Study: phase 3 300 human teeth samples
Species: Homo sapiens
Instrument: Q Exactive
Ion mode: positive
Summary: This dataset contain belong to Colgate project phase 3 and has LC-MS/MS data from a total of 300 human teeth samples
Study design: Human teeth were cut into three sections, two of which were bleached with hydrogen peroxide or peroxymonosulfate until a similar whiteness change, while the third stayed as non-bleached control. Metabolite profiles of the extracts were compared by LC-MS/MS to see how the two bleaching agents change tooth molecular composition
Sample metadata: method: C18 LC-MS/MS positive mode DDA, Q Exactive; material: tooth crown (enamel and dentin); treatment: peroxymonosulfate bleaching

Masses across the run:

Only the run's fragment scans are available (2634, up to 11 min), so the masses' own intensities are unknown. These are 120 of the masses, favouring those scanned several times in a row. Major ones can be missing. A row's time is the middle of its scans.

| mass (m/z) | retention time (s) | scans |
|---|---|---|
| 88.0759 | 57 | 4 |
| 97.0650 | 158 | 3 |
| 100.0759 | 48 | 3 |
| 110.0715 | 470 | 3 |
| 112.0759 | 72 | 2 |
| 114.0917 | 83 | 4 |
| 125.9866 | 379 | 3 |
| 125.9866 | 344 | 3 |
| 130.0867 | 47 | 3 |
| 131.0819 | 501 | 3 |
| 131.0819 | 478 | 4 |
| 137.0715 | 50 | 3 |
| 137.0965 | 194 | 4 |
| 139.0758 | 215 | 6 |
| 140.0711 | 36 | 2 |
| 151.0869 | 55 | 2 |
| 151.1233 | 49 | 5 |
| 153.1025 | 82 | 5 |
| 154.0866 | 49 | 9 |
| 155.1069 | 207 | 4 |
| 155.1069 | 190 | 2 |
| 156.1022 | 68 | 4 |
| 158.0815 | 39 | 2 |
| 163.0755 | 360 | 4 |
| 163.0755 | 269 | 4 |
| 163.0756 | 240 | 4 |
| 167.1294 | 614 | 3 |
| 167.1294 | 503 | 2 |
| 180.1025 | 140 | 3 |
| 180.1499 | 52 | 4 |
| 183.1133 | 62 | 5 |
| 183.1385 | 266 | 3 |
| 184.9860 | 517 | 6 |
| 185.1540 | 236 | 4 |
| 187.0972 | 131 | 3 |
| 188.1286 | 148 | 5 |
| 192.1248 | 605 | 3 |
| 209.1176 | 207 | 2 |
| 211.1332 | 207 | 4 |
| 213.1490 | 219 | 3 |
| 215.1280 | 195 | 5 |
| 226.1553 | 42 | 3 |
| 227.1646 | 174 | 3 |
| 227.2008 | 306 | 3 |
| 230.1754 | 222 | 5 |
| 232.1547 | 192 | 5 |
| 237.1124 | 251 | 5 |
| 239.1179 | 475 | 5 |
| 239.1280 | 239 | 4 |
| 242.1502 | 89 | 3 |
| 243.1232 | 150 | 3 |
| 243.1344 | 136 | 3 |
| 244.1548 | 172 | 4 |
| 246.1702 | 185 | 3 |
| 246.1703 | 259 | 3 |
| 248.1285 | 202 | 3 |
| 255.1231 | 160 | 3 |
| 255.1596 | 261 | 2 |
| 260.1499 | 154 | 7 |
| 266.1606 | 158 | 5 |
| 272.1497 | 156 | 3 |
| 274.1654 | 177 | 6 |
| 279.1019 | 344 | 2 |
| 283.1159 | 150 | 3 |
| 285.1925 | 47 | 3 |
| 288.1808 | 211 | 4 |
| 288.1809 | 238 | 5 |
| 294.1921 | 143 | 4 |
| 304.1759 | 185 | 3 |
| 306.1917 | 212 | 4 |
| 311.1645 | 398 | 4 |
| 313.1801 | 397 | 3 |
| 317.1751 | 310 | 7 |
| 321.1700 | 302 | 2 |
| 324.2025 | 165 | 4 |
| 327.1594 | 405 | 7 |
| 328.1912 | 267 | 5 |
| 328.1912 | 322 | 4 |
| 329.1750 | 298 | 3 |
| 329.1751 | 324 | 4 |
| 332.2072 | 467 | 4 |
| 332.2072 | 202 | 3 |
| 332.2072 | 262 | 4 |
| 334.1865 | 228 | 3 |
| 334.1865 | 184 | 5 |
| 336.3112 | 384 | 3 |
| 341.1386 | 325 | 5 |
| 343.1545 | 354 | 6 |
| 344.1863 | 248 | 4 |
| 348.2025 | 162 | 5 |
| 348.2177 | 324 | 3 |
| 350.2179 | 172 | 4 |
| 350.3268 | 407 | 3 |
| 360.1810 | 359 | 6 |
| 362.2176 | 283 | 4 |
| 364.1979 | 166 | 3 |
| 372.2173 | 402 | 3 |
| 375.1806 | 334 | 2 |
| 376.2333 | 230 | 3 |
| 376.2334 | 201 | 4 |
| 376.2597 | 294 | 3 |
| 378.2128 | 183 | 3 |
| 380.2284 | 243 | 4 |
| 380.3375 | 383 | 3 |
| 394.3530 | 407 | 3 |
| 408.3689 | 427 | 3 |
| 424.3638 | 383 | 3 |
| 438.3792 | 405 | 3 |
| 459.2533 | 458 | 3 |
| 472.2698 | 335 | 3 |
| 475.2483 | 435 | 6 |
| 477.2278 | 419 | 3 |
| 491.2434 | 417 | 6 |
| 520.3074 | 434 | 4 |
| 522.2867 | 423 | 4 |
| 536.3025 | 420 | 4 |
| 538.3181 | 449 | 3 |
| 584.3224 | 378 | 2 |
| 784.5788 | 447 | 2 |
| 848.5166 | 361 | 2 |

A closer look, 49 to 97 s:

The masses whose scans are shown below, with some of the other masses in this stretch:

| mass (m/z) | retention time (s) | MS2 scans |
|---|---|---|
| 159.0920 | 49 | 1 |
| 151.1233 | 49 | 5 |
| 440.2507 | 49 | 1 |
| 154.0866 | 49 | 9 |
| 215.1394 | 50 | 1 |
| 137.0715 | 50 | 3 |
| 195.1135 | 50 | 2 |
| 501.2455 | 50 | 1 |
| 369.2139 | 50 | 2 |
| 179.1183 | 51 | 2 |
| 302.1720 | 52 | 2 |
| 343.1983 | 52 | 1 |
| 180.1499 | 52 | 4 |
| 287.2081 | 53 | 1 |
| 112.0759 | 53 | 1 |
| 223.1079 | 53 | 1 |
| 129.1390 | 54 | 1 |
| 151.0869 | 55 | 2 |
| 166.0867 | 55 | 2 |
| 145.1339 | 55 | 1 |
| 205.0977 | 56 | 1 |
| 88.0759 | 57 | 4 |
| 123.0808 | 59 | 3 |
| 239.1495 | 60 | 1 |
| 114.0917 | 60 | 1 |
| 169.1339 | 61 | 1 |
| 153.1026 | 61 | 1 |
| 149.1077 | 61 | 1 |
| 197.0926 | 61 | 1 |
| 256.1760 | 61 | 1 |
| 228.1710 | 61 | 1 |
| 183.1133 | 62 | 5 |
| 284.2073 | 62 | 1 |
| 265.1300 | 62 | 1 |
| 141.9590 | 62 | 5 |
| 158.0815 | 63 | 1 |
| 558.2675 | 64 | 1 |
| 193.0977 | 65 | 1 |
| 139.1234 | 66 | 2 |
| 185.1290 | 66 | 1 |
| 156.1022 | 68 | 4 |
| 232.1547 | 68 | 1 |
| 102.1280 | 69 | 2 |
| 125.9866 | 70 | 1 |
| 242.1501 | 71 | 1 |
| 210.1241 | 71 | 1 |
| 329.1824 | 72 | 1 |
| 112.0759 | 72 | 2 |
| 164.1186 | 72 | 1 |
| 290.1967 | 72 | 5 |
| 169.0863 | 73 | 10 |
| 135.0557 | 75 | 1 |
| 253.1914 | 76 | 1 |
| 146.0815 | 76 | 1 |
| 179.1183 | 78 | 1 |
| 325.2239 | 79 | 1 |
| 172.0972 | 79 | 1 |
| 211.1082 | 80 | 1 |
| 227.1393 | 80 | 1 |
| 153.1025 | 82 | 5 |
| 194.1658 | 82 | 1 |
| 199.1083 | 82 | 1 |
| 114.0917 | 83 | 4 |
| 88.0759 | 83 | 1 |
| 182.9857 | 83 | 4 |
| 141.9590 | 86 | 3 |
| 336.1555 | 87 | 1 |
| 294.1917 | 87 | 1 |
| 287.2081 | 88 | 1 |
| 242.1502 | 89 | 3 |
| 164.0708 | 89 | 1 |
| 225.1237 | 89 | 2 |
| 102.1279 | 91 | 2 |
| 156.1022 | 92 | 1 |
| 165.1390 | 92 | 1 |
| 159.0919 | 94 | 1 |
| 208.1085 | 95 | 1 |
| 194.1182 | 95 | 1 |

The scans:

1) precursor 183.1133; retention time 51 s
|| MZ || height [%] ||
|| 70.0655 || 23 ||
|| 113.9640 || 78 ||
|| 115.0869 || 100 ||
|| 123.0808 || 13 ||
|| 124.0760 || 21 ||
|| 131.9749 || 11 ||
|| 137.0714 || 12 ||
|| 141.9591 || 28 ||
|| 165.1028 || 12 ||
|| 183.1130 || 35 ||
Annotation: The ion is C9H15N2O2+. This scan alone may not settle the call. Estimated probability 0.97.

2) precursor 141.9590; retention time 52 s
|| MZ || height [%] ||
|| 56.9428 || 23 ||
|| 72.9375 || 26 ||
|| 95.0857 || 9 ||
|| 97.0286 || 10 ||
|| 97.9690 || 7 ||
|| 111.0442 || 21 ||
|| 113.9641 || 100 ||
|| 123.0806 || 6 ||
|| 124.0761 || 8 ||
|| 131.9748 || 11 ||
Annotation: Probably not a sample metabolite as such: iron adduct ion, FeC3H4NO2+. Estimated probability 0.97.

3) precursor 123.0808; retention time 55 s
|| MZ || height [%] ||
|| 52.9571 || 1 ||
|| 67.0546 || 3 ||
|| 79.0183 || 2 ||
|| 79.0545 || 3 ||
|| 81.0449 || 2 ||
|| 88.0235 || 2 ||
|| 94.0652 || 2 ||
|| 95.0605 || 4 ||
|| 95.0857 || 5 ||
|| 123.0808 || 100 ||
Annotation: The ion is C8H11O+. This scan alone may not settle the call.

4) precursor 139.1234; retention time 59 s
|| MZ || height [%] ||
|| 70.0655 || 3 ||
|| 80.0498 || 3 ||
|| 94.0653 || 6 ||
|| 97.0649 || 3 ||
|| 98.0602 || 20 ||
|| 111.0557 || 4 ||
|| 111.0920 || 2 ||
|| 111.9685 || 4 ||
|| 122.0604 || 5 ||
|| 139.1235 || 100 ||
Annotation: The ion is C8H15N2+. This scan alone may not settle the call.

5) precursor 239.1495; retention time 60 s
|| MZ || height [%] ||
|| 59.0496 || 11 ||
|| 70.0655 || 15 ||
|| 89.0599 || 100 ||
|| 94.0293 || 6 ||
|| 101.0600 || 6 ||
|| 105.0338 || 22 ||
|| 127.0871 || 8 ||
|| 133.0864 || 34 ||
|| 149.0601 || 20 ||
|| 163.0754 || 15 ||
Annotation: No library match. No formula scored well. Fragments with one fitting formula: 133.0864 C6H13O3+, 127.0871 C6H11N2O+, 89.0599 C4H9O2+, 70.0655 C4H8N+, 59.0496 C3H7O+. Commonly read as 133.0864 (polyethylene glycol unit), 89.0599 (polyethylene glycol unit), 70.0655 (proline immonium), though other structures fit.

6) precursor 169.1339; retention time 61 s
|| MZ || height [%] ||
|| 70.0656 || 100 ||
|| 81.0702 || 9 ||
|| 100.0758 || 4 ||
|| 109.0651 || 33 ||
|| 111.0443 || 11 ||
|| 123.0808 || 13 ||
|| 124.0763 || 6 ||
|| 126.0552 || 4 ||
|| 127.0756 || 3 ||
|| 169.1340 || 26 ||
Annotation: Ion C9H17N2O+, likely [M+H]+ of C9H16N2O; structure open. Estimated probability 0.89.

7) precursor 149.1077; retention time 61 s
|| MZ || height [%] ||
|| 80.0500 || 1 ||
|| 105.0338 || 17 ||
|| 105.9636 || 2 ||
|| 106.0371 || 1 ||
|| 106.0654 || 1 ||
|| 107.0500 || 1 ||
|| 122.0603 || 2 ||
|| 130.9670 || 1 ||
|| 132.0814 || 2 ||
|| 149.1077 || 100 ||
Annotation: Best ion formula, uncertain: C9H13N2+. This scan alone may not settle the call.

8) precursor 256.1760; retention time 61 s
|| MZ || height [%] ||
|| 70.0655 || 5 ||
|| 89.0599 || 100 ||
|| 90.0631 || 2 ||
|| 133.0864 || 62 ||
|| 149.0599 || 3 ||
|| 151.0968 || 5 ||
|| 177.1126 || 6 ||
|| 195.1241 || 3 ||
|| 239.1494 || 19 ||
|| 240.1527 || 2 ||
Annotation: Likely pentaethylene glycol, OCCOCCOCCOCCOCCO (C10H22O6, [M+NH4]+). Estimated probability 0.90. Likely class: Organooxygen compounds.
Structure candidates for C10H22O6 [M+NH4]+, most likely first: pentaethylene glycol, OCCOCCOCCOCCOCCO: 0.90 | not listed: 0.10

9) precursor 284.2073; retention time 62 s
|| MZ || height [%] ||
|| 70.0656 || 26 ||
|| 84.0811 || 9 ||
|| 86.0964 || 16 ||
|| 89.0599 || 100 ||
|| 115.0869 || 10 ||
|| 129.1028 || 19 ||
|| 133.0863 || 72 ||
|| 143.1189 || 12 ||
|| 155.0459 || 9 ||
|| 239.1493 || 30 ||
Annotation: Best ion formula, uncertain: C12H30NO6+. Estimated probability 0.81. Likely class: Organooxygen compounds.

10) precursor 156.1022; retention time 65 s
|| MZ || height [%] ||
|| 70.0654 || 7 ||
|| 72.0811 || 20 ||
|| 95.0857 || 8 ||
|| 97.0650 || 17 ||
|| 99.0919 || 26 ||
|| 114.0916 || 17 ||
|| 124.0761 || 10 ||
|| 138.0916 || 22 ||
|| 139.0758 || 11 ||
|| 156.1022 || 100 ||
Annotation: Ion C8H14NO2+, likely [M+H]+ of C8H13NO2; structure open. Estimated probability 0.87.

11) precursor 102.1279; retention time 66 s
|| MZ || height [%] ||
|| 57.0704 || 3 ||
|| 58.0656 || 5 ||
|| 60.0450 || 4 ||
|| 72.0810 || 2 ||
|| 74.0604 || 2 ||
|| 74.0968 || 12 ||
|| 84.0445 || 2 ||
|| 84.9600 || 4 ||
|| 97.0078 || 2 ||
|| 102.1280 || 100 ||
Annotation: Likely Triethylamine, CCN(CC)CC (C6H15N, [M+H]+). Estimated probability 0.73. Likely class: Organonitrogen compounds.
Structure candidates for C6H15N [M+H]+, most likely first: Triethylamine, CCN(CC)CC: 0.73 | not listed: 0.27

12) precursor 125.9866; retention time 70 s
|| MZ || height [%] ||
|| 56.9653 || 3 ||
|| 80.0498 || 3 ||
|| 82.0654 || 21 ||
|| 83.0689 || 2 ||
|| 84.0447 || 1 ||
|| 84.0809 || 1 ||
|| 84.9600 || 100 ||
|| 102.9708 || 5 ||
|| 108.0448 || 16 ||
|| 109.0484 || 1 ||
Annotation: Probably not a sample metabolite as such: calcium adduct ion, CaC3H4NO2+. Estimated probability 0.65.

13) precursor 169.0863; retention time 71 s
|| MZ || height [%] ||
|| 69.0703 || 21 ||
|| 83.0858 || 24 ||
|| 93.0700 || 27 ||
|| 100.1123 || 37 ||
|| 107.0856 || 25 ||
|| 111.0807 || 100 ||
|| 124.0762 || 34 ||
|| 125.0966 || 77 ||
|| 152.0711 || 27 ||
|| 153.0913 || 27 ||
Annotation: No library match. No formula scored well. Mass differences fit CO2 to 125.0966, C3H2O3 to 83.0858. Fragments with one fitting formula: 125.0966 C8H13O+, 124.0762 C7H10NO+, 111.0807 C7H11O+, 107.0856 C8H11+, 93.0700 C7H9+.

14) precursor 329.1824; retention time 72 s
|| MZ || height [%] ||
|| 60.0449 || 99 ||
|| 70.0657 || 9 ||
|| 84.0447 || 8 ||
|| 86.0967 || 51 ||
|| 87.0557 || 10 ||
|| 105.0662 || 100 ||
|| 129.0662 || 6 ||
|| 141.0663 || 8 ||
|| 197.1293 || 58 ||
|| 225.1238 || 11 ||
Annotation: Ion C14H25N4O5+, likely [M+H]+ of C14H24N4O5; structure open. Estimated probability 0.90.
Structure candidates for C14H24N4O5 [M+H]+, most likely first: CC(C)CC(NC(=O)C1CCC(=O)N1)C(=O)NC(CO)C(N)=O (in silico): 0.10 | not listed: 0.90

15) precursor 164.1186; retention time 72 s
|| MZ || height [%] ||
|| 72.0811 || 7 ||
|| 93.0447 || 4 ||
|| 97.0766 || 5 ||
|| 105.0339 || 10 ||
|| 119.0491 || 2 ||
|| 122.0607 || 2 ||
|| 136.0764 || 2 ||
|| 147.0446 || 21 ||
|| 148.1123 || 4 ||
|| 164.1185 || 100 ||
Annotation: Best ion formula, uncertain: C9H14N3+. Another ion of the same compound would help confirm this.

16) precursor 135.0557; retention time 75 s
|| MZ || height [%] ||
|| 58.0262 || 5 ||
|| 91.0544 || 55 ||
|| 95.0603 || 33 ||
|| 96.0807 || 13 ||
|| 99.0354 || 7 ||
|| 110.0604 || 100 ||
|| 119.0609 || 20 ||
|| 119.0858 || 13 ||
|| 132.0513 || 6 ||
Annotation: The ion is C7H7N2O+. This scan alone may not settle the call. Some main peaks are unassigned, so the spectrum may be mixed.

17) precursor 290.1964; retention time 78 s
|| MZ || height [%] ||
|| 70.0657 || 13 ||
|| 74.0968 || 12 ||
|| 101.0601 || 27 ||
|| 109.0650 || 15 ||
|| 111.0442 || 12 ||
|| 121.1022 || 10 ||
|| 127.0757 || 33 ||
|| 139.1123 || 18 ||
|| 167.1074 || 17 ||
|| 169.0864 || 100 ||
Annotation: Best ion formula, uncertain: C14H28NO5+. Estimated probability 0.55.

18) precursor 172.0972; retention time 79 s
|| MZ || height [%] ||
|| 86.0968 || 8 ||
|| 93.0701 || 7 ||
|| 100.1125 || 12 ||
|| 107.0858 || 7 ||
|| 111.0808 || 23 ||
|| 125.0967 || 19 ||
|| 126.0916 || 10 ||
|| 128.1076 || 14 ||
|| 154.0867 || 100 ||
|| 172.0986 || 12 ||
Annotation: Ion C8H14NO3+, likely [M+H]+ of C8H13NO3; structure open. Estimated probability 0.98.

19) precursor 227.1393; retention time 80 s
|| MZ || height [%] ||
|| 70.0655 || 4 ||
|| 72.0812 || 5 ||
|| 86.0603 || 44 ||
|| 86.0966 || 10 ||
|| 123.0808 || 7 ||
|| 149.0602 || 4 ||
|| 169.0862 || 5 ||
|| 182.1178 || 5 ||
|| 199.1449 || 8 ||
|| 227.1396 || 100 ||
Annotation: [M+H]+ of C11H18N2O3; a weak lead is cyclo(L-Leu-L-4-Hyp), CC(C)CC1NC(=O)C2CC(O)CN2C1=O or something close to it. Estimated probability 0.59. Likely class: Carboxylic acids and derivatives.
Structure candidates for C11H18N2O3 [M+H]+, most likely first: cyclo(L-Leu-L-4-Hyp), CC(C)CC1NC(=O)C2CC(O)CN2C1=O: 0.20 | CC(C)CC1NC(=O)C2C(O)CCN2C1=O: 0.09 | CCC(C)C1NC(=O)C2CC(O)CN2C1=O: 0.04 | not listed: 0.67

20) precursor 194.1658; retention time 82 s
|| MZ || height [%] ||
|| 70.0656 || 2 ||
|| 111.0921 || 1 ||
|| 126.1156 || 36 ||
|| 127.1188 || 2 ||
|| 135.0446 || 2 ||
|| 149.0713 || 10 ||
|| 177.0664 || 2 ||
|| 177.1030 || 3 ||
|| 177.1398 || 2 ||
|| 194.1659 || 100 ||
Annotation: Best ion formula, uncertain: C11H20N3+. Another ion of the same compound would help confirm this. Estimated probability 0.77.

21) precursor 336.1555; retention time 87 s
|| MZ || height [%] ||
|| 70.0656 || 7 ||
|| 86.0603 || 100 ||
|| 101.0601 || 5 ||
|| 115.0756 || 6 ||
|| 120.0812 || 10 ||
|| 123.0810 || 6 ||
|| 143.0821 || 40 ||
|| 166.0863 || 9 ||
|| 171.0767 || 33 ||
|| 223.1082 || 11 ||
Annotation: Ion C16H22N3O5+, likely [M+H]+ of C16H21N3O5; structure open. Estimated probability 0.99.
Structure candidates for C16H21N3O5 [M+H]+, most likely first: O=C(CNC(=O)C1CC(O)CN1)NC(Cc1ccccc1)C(=O)O (in silico): 0.22 | not listed: 0.78

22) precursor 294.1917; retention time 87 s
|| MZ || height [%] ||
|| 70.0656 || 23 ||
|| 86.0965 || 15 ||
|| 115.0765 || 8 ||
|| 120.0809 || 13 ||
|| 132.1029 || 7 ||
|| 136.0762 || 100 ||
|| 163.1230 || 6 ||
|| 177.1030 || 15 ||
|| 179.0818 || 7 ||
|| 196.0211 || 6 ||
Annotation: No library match. Tentative formulas, best first: C13H28NO6+ 0.80. Fragments with one fitting formula: 132.1029 C6H14NO2+, 86.0965 C5H12N+, 70.0656 C4H8N+. Commonly read as 70.0656 (proline immonium), though other structures fit.

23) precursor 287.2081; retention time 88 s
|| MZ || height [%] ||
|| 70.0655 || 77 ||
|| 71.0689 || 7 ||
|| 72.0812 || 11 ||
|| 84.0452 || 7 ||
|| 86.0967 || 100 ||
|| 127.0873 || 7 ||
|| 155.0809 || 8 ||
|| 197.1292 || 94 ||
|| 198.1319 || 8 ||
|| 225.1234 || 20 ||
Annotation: Best ion formula, uncertain: C13H27N4O3+. This spectrum alone may not be enough to confirm it. Estimated probability 0.55.

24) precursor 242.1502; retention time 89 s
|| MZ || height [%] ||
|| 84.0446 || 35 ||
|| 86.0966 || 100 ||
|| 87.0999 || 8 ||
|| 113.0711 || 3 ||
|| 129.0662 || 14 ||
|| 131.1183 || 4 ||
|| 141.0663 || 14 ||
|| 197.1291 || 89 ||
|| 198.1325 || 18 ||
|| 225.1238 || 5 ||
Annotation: [M+H]+ of C11H19N3O3; a weak lead is CC(C)CC1NC(=O)C(CCC(N)=O)NC1=O or something close to it. Estimated probability 0.51. Likely class: Carboxylic acids and derivatives.

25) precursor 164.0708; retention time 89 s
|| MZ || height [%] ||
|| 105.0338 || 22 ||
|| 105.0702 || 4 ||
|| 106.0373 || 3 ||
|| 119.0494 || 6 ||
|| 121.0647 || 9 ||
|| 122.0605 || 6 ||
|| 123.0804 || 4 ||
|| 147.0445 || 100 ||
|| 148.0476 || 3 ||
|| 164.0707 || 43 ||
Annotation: The ion is C9H10NO2+. Estimated probability 1.00.

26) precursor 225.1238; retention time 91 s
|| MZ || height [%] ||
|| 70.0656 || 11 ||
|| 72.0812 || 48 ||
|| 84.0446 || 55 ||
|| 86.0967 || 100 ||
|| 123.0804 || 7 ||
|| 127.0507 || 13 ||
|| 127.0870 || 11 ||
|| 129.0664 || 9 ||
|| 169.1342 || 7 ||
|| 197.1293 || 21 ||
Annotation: Appears at about the same time as scan 24, and together they fit one molecule, C11H19N3O3, as [M+H]+ there and [M+H-NH3]+ here. That would make the ion C11H17N2O3+.

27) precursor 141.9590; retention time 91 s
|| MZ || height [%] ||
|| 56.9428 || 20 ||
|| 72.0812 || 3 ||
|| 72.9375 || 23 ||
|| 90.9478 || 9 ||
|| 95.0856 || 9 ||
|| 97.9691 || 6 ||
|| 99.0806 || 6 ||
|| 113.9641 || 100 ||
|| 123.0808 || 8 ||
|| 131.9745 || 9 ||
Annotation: Probably not a sample metabolite as such: iron adduct ion, FeC3H4NO2+. Estimated probability 0.97.

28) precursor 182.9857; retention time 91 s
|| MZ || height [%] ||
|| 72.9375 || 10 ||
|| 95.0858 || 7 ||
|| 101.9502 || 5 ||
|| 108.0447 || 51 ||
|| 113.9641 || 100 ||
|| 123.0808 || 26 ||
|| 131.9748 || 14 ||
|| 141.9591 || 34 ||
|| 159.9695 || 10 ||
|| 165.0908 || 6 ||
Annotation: Probably not a sample metabolite as such: iron adduct ion, FeC5H7N2O2+. Estimated probability 0.87.

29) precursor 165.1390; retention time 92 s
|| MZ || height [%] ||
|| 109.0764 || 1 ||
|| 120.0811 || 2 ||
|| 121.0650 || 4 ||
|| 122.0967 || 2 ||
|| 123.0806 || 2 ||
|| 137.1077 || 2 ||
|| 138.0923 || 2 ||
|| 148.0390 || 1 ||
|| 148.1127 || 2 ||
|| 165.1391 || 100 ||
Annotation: Best ion formula, uncertain: C10H17N2+.

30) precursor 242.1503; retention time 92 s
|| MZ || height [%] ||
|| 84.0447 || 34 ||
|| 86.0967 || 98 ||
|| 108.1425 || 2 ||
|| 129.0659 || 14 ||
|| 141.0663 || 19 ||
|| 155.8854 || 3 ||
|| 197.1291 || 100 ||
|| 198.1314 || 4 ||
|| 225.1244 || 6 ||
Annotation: [M+H]+ of C11H19N3O3; a weak lead is CC(C)CC1NC(=O)C(CCC(N)=O)NC1=O or something close to it. Estimated probability 0.51. Likely class: Carboxylic acids and derivatives.

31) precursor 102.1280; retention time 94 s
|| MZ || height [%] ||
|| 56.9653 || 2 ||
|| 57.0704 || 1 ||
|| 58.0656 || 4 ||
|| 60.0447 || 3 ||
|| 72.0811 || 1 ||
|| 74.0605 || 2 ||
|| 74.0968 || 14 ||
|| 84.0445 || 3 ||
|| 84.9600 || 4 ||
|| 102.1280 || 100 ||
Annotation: Likely Triethylamine, CCN(CC)CC (C6H15N, [M+H]+). Estimated probability 0.72.
Structure candidates for C6H15N [M+H]+, most likely first: Triethylamine, CCN(CC)CC: 0.72 | not listed: 0.28

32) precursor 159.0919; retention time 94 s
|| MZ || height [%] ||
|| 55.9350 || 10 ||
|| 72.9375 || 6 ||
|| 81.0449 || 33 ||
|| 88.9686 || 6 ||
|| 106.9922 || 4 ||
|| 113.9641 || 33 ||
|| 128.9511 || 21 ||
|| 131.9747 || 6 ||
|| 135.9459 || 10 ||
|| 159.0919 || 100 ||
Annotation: Ion C10H11N2+, likely [M+H]+ of C10H10N2; structure open.

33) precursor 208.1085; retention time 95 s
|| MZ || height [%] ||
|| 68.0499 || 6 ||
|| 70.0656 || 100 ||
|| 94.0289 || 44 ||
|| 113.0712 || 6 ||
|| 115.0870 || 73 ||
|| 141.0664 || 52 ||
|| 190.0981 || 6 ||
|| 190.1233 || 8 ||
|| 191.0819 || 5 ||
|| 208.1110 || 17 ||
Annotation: Ion C10H14N3O2+, likely [M+H]+ of C10H13N3O2; structure open. Estimated probability 0.89. Likely class: Carboxylic acids and derivatives.
Structure candidates for C10H13N3O2 [M+H]+, most likely first: N-(2-oxopiperidin-3-yl)-1H-pyrrole-2-carboxamide, O=C(NC1CCCNC1=O)c1ccc[nH]1: 0.35 | 1-(1H-pyrrole-2-carbonyl)pyrrolidine-2-carboxamide, NC(=O)C1CCCN1C(=O)c1ccc[nH]1: 0.07 | not listed: 0.58

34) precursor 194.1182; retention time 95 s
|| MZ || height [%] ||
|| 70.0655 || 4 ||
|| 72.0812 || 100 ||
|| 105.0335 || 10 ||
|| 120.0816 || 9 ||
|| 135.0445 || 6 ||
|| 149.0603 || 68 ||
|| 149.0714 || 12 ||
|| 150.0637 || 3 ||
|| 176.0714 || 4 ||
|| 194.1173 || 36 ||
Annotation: Ion C11H16NO2+, likely [M+H]+ of C11H15NO2; structure open. Estimated probability 0.86.
Structure candidates for C11H15NO2 [M+H]+, most likely first: 2-(Dimethylamino)ethyl benzoate, CN(C)CCOC(=O)c1ccccc1: 0.40 | not listed: 0.60

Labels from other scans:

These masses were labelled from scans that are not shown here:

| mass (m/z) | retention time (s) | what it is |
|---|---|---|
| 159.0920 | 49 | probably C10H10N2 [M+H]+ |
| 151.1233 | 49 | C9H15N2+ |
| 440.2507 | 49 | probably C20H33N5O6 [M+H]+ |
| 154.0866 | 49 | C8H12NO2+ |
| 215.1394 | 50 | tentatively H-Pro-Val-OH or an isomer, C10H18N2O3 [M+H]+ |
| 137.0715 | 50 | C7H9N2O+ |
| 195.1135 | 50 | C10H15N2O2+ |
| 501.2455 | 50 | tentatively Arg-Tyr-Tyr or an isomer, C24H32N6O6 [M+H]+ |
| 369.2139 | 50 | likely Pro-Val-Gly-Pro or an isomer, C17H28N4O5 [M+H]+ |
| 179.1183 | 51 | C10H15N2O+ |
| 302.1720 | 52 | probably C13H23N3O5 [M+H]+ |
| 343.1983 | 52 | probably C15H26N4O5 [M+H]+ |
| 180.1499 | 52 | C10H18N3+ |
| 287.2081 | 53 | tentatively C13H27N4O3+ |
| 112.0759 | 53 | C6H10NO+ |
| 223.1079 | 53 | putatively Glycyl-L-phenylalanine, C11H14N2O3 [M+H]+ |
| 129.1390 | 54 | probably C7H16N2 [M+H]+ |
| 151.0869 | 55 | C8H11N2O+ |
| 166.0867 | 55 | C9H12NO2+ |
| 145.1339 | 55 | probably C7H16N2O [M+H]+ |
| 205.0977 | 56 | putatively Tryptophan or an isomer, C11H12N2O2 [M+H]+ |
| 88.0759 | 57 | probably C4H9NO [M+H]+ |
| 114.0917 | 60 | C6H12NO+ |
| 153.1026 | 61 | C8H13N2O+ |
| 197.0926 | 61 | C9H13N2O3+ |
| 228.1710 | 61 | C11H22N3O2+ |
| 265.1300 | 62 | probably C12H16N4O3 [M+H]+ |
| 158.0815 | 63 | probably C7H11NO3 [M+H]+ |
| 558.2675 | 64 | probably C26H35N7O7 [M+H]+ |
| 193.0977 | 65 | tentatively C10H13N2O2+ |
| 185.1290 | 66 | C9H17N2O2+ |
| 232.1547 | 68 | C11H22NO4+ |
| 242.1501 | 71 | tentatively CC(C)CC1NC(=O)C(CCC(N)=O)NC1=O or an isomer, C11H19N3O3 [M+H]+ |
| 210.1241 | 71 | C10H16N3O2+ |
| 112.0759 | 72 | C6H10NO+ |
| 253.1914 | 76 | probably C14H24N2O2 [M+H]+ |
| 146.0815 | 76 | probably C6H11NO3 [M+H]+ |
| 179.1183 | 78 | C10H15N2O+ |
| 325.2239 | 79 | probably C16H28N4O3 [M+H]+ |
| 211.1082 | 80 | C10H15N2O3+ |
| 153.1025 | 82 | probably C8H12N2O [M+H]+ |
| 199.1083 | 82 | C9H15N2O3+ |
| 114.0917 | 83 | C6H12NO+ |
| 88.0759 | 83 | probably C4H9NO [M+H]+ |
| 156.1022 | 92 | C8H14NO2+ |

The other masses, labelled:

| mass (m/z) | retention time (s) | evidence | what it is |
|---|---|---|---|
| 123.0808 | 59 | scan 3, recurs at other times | probably C8H11O+ (perhaps background, or a peak's tail) |
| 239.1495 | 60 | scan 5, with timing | probably [M+H]+ of the molecule that gives 256.1760 (likely pentaethylene glycol), usually a lab contaminant |
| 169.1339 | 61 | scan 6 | probably C9H16N2O [M+H]+ |
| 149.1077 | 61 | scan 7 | tentatively C9H13N2+ |
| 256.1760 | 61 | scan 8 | likely pentaethylene glycol, C10H22O6 [M+NH4]+, usually a lab contaminant |
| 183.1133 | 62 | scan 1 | probably C9H15N2O2+ |
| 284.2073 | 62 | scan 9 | tentatively C12H30NO6+ |
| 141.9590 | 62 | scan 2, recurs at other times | probably an iron adduct ion (perhaps background, or a peak's tail) |
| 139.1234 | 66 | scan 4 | probably C8H15N2+ |
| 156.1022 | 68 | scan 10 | probably C8H13NO2 [M+H]+ |
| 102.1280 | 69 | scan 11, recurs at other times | likely Triethylamine, C6H15N [M+H]+, usually a lab contaminant (perhaps background, or a peak's tail) |
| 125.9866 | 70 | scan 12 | probably a calcium adduct ion |
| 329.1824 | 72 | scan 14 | probably C14H24N4O5 [M+H]+ |
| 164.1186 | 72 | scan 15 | tentatively C9H14N3+ |
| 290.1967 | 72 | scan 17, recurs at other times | tentatively C14H28NO5+ (perhaps background, or a peak's tail) |
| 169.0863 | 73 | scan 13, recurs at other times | unknown (perhaps background, or a peak's tail) |
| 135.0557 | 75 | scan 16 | probably C7H7N2O+ (the spectrum may be mixed) |
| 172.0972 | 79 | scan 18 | probably C8H13NO3 [M+H]+ |
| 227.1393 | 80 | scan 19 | tentatively cyclo(L-Leu-L-4-Hyp) or an isomer, C11H18N2O3 [M+H]+ |
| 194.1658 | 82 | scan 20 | tentatively C11H20N3+ |
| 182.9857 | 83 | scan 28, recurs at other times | probably an iron adduct ion (perhaps background, or a peak's tail) |
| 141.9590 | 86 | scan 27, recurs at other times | probably an iron adduct ion (perhaps background, or a peak's tail) |
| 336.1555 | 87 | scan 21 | probably C16H21N3O5 [M+H]+ |
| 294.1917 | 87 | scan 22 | unknown |
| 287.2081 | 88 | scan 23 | tentatively C13H27N4O3+ |
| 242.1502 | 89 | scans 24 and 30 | tentatively CC(C)CC1NC(=O)C(CCC(N)=O)NC1=O or an isomer, C11H19N3O3 [M+H]+ |
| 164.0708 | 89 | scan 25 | C9H10NO2+ |
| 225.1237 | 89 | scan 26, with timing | probably [M+H-NH3]+ of the molecule that gives 242.1502 (tentatively CC(C)CC1NC(=O)C(CCC(N)=O)NC1=O or an isomer) |
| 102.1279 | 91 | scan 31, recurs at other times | likely Triethylamine, C6H15N [M+H]+, usually a lab contaminant (perhaps background, or a peak's tail) |
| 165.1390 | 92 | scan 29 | tentatively C10H17N2+ |
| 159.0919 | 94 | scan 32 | probably C10H10N2 [M+H]+ |
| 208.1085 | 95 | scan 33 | probably C10H13N3O2 [M+H]+ |
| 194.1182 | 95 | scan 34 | probably C11H15NO2 [M+H]+ |

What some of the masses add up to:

- At 61 s, 2 masses probably come from one molecule, likely pentaethylene glycol (C10H22O6), usually a lab contaminant: 256.1760 [M+NH4]+ and 239.1495 [M+H]+.
- At 89 s, 2 masses probably come from one molecule, tentatively CC(C)CC1NC(=O)C(CCC(N)=O)NC1=O or an isomer (C11H19N3O3): 242.1502 [M+H]+ and 225.1237 [M+H-NH3]+.